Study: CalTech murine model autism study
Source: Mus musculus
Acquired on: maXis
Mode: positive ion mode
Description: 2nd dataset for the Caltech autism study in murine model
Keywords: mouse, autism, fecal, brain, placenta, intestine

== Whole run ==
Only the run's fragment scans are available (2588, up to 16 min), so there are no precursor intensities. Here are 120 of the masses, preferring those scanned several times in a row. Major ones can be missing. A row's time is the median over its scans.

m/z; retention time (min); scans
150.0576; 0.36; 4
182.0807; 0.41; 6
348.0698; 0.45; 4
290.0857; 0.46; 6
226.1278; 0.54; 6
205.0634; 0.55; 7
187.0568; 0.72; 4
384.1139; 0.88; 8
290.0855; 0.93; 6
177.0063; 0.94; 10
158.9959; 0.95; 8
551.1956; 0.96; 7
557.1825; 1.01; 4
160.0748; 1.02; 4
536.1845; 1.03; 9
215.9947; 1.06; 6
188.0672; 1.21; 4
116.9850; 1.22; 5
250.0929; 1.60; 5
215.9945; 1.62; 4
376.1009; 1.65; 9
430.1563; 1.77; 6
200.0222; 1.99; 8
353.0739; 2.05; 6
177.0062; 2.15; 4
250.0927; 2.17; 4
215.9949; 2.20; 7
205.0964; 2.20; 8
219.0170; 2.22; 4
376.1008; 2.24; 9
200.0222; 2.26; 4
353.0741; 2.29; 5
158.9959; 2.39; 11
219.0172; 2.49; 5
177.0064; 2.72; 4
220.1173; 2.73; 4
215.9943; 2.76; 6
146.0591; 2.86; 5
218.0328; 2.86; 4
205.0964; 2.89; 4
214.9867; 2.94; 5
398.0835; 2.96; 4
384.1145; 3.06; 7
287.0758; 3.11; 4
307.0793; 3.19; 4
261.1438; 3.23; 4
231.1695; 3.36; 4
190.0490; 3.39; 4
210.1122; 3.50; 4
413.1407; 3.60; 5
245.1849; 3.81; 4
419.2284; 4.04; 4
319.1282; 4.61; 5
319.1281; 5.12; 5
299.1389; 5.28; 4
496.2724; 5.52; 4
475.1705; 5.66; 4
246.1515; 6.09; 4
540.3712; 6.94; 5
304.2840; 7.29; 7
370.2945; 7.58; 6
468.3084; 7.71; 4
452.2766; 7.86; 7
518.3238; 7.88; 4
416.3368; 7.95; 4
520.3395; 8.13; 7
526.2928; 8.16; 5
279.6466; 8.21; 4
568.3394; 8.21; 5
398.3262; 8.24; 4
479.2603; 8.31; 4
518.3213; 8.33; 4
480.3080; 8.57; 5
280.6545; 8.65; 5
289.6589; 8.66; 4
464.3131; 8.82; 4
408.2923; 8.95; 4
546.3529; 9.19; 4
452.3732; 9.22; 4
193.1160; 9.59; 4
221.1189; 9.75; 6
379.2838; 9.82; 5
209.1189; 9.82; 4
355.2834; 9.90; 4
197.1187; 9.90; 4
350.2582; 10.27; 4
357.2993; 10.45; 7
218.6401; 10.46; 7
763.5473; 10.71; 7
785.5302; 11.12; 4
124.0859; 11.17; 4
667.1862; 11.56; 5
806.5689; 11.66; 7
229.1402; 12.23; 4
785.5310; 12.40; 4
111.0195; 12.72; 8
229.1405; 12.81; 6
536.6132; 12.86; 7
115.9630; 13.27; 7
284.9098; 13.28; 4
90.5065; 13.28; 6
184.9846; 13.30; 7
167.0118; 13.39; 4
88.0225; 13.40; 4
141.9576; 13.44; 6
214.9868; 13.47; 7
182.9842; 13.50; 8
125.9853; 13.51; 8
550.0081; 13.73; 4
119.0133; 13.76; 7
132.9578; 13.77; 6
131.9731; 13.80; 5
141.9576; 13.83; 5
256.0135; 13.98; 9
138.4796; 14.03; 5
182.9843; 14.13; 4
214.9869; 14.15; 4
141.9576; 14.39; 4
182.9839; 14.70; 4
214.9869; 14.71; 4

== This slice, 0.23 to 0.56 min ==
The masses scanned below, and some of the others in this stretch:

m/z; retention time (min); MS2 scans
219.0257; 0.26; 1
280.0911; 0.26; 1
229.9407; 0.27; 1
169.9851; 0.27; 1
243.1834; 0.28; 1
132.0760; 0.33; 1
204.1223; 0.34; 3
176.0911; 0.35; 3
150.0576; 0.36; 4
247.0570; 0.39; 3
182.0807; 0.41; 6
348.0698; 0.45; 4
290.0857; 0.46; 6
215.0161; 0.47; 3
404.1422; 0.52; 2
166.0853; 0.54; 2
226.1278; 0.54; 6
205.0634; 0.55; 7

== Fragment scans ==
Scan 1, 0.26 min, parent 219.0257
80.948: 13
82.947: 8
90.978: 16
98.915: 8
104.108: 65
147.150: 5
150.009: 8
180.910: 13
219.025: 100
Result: Reads as inorganic or metal-containing ion. This scan alone may not settle the call. (p = 0.78)

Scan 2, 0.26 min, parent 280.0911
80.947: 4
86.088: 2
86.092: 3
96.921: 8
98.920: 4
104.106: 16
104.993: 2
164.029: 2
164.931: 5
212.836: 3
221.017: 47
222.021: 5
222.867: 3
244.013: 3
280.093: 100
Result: Losses from the precursor: C3H9N to 221.017.

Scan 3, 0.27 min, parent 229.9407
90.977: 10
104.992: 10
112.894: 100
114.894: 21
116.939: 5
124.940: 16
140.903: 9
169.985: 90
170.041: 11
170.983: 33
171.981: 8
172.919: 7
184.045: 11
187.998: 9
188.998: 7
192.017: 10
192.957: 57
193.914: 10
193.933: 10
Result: Reads as inorganic or metal-containing ion. (p = 0.65)

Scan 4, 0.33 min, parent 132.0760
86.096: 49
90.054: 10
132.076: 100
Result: The ion is C4H10N3O2+.

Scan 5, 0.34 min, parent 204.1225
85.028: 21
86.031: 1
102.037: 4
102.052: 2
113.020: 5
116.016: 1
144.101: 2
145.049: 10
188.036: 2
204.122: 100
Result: The ion is C9H18NO4+. This scan alone may not settle the call. (p = 0.98).
Assigned peaks: m/z 85.028 C4H5O2+; m/z 144.101 C7H14NO2+ (loss of C2H4O2); m/z 145.049 C6H9O4+ (loss of C3H9N); m/z 204.122 C9H18NO4+ precursor

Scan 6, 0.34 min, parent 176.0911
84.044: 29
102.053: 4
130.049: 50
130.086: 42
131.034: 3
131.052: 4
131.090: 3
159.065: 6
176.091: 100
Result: Likely Poly(gamma-ethyl L-glutamate), CCOC(=O)CCC(N)C(=O)O (C7H13NO4, [M+H]+). (p = 0.76).
Structure candidates for C7H13NO4 [M+H]+, most likely first: Poly(gamma-ethyl L-glutamate), CCOC(=O)CCC(N)C(=O)O (0.76); other (0.24)
Assigned peaks: m/z 84.044 C4H6NO+ (loss of C3H8O3); m/z 130.049 C5H8NO3+ (loss of C2H6O); m/z 130.086 C6H12NO2+ (loss of CH2O2); m/z 131.034 C5H7O4+ (loss of C2H7N); m/z 159.065 C7H11O4+ (loss of NH3); m/z 176.091 C7H14NO4+ precursor

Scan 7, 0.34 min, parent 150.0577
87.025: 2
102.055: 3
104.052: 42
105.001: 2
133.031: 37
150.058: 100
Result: Likely Methionine, CSCCC(N)C(=O)O (C5H11NO2S, [M+H]+). This scan alone may not settle the call. (p = 0.81).
Structure candidates for C5H11NO2S [M+H]+, most likely first: Methionine, CSCCC(N)C(=O)O (0.81); other (0.19)
Assigned peaks: m/z 87.025 C4H7S+ (loss of CH5NO2); m/z 102.055 C4H8NO2+ (loss of CH4S); m/z 104.052 C4H10NS+ (loss of CH2O2); m/z 133.031 C5H9O2S+ (loss of NH3); m/z 150.058 C5H12NO2S+ precursor

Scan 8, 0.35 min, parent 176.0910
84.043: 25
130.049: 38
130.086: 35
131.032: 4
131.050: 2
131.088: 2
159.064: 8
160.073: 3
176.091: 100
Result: Likely Poly(gamma-ethyl L-glutamate), CCOC(=O)CCC(N)C(=O)O (C7H13NO4, [M+H]+). (p = 0.75).
Structure candidates for C7H13NO4 [M+H]+, most likely first: Poly(gamma-ethyl L-glutamate), CCOC(=O)CCC(N)C(=O)O (0.75); other (0.25)
Assigned peaks: m/z 84.043 C4H6NO+ (loss of C3H8O3); m/z 130.049 C5H8NO3+ (loss of C2H6O); m/z 130.086 C6H12NO2+ (loss of CH2O2); m/z 131.032 C5H7O4+ (loss of C2H7N); m/z 159.064 C7H11O4+ (loss of NH3); m/z 176.091 C7H14NO4+ precursor

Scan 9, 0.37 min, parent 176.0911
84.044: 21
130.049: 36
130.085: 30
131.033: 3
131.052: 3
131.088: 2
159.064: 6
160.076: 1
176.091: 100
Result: Likely Poly(gamma-ethyl L-glutamate), CCOC(=O)CCC(N)C(=O)O (C7H13NO4, [M+H]+). (p = 0.76).
Structure candidates for C7H13NO4 [M+H]+, most likely first: Poly(gamma-ethyl L-glutamate), CCOC(=O)CCC(N)C(=O)O (0.76); other (0.24)
Assigned peaks: m/z 84.044 C4H6NO+ (loss of C3H8O3); m/z 130.049 C5H8NO3+ (loss of C2H6O); m/z 130.085 C6H12NO2+ (loss of CH2O2); m/z 131.033 C5H7O4+ (loss of C2H7N); m/z 159.064 C7H11O4+ (loss of NH3); m/z 176.091 C7H14NO4+ precursor

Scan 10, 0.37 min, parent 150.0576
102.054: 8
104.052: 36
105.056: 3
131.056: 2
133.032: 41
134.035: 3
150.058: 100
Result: Likely Methionine, CSCCC(N)C(=O)O (C5H11NO2S, [M+H]+). This scan alone may not settle the call. (p = 0.81).
Structure candidates for C5H11NO2S [M+H]+, most likely first: Methionine, CSCCC(N)C(=O)O (0.81); other (0.19)
Assigned peaks: m/z 102.054 C4H8NO2+ (loss of CH4S); m/z 104.052 C4H10NS+ (loss of CH2O2); m/z 133.032 C5H9O2S+ (loss of NH3); m/z 150.058 C5H12NO2S+ precursor

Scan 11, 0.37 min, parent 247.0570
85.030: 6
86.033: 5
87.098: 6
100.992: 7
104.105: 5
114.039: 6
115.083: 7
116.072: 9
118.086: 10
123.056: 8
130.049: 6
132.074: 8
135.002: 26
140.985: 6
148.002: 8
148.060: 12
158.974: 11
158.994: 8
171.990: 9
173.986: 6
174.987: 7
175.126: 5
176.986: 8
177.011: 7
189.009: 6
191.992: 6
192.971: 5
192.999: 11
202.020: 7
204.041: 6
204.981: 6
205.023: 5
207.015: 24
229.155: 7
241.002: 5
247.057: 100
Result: Fragments with one fitting formula: 148.060 C5H10NO4+, 130.049 C5H8NO3+, 118.086 C5H12NO2+.

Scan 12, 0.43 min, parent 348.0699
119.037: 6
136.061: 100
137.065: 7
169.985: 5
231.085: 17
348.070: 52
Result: C10H15N5O7P+; most likely C10H14N5O7P as [M+H]+. No structure assigned. (p = 0.90).
Structure candidates for C10H14N5O7P [M+H]+, most likely first: 2'-Adenylic acid, Nc1ncnc2c1ncn2C1OC(CO)C(O)C1OP(=O)(O)O (0.10); 2'-Deoxyguanosine 5'-monophosphate, Nc1nc(O)c2ncn(C3CC(O)C(COP(=O)(O)O)O3)c2n1 (0.08); 3'-AMP, Nc1ncnc2c1ncn2C1OC(CO)C(OP(=O)(O)O)C1O (0.05); N=c1ncn(C2OC(COP(=O)(O)O)C(O)C2O)c2nc[nH]c12 (0.04); other (0.73)
Assigned peaks: m/z 136.061 C5H6N5+; m/z 348.070 C10H15N5O7P+ precursor

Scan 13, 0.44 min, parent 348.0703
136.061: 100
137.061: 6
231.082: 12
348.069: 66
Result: [M+H]+ of C10H14N5O7P; a weak lead is adenosine 5'-monophosphate, Nc1ncnc2c1ncn2C1OC(COP(=O)(O)O)C(O)C1O or something close to it. (p = 0.56).
Structure candidates for C10H14N5O7P [M+H]+, most likely first: adenosine 5'-monophosphate, Nc1ncnc2c1ncn2C1OC(COP(=O)(O)O)C(O)C1O (0.10); 3'-AMP, Nc1ncnc2c1ncn2C1OC(CO)C(OP(=O)(O)O)C1O (0.07); 2'-Adenylic acid, Nc1ncnc2c1ncn2C1OC(CO)C(O)C1OP(=O)(O)O (0.07); other (0.76)
Assigned peaks: m/z 136.061 C5H6N5+; m/z 348.069 C10H15N5O7P+ precursor

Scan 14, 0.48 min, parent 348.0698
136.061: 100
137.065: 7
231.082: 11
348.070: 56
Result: Likely adenosine 5'-monophosphate, Nc1ncnc2c1ncn2C1OC(COP(=O)(O)O)C(O)C1O (C10H14N5O7P, [M+H]+). (p = 0.75). Class: Purine nucleotides.
Structure candidates for C10H14N5O7P [M+H]+, most likely first: adenosine 5'-monophosphate, Nc1ncnc2c1ncn2C1OC(COP(=O)(O)O)C(O)C1O (0.75); 2'-Adenylic acid, Nc1ncnc2c1ncn2C1OC(CO)C(O)C1OP(=O)(O)O (0.04); 3'-AMP, Nc1ncnc2c1ncn2C1OC(CO)C(OP(=O)(O)O)C1O (0.03); other (0.18)
Assigned peaks: m/z 136.061 C5H6N5+ protonated adenine; m/z 348.070 C10H15N5O7P+ precursor

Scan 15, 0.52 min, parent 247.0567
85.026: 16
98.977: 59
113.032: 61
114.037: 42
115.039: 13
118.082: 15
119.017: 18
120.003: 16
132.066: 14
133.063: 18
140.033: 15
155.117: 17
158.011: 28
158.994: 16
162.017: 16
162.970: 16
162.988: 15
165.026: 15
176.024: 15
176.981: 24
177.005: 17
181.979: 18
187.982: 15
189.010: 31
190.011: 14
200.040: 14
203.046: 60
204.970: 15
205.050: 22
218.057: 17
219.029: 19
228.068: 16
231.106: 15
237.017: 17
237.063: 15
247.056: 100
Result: Losses from the precursor: C3H9N to 187.982. Fragments with one fitting formula: 140.033 C6H6NO3+.

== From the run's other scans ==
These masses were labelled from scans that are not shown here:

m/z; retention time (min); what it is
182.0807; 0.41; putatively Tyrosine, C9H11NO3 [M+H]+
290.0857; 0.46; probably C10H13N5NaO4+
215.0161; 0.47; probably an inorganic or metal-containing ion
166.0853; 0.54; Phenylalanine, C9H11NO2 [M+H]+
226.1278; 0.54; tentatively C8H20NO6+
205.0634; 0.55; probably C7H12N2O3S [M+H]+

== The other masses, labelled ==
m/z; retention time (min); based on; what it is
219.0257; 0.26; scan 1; probably an inorganic or metal-containing ion
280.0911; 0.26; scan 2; not assigned
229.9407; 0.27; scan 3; probably an inorganic or metal-containing ion
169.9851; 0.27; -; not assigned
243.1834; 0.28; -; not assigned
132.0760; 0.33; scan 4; probably C4H10N3O2+
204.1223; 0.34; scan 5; probably C9H18NO4+
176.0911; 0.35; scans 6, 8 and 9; likely Poly(gamma-ethyl L-glutamate), C7H13NO4 [M+H]+
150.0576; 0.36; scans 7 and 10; likely Methionine, C5H11NO2S [M+H]+
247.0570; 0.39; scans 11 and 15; not assigned
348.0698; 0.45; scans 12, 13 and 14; likely adenosine 5'-monophosphate, C10H14N5O7P [M+H]+
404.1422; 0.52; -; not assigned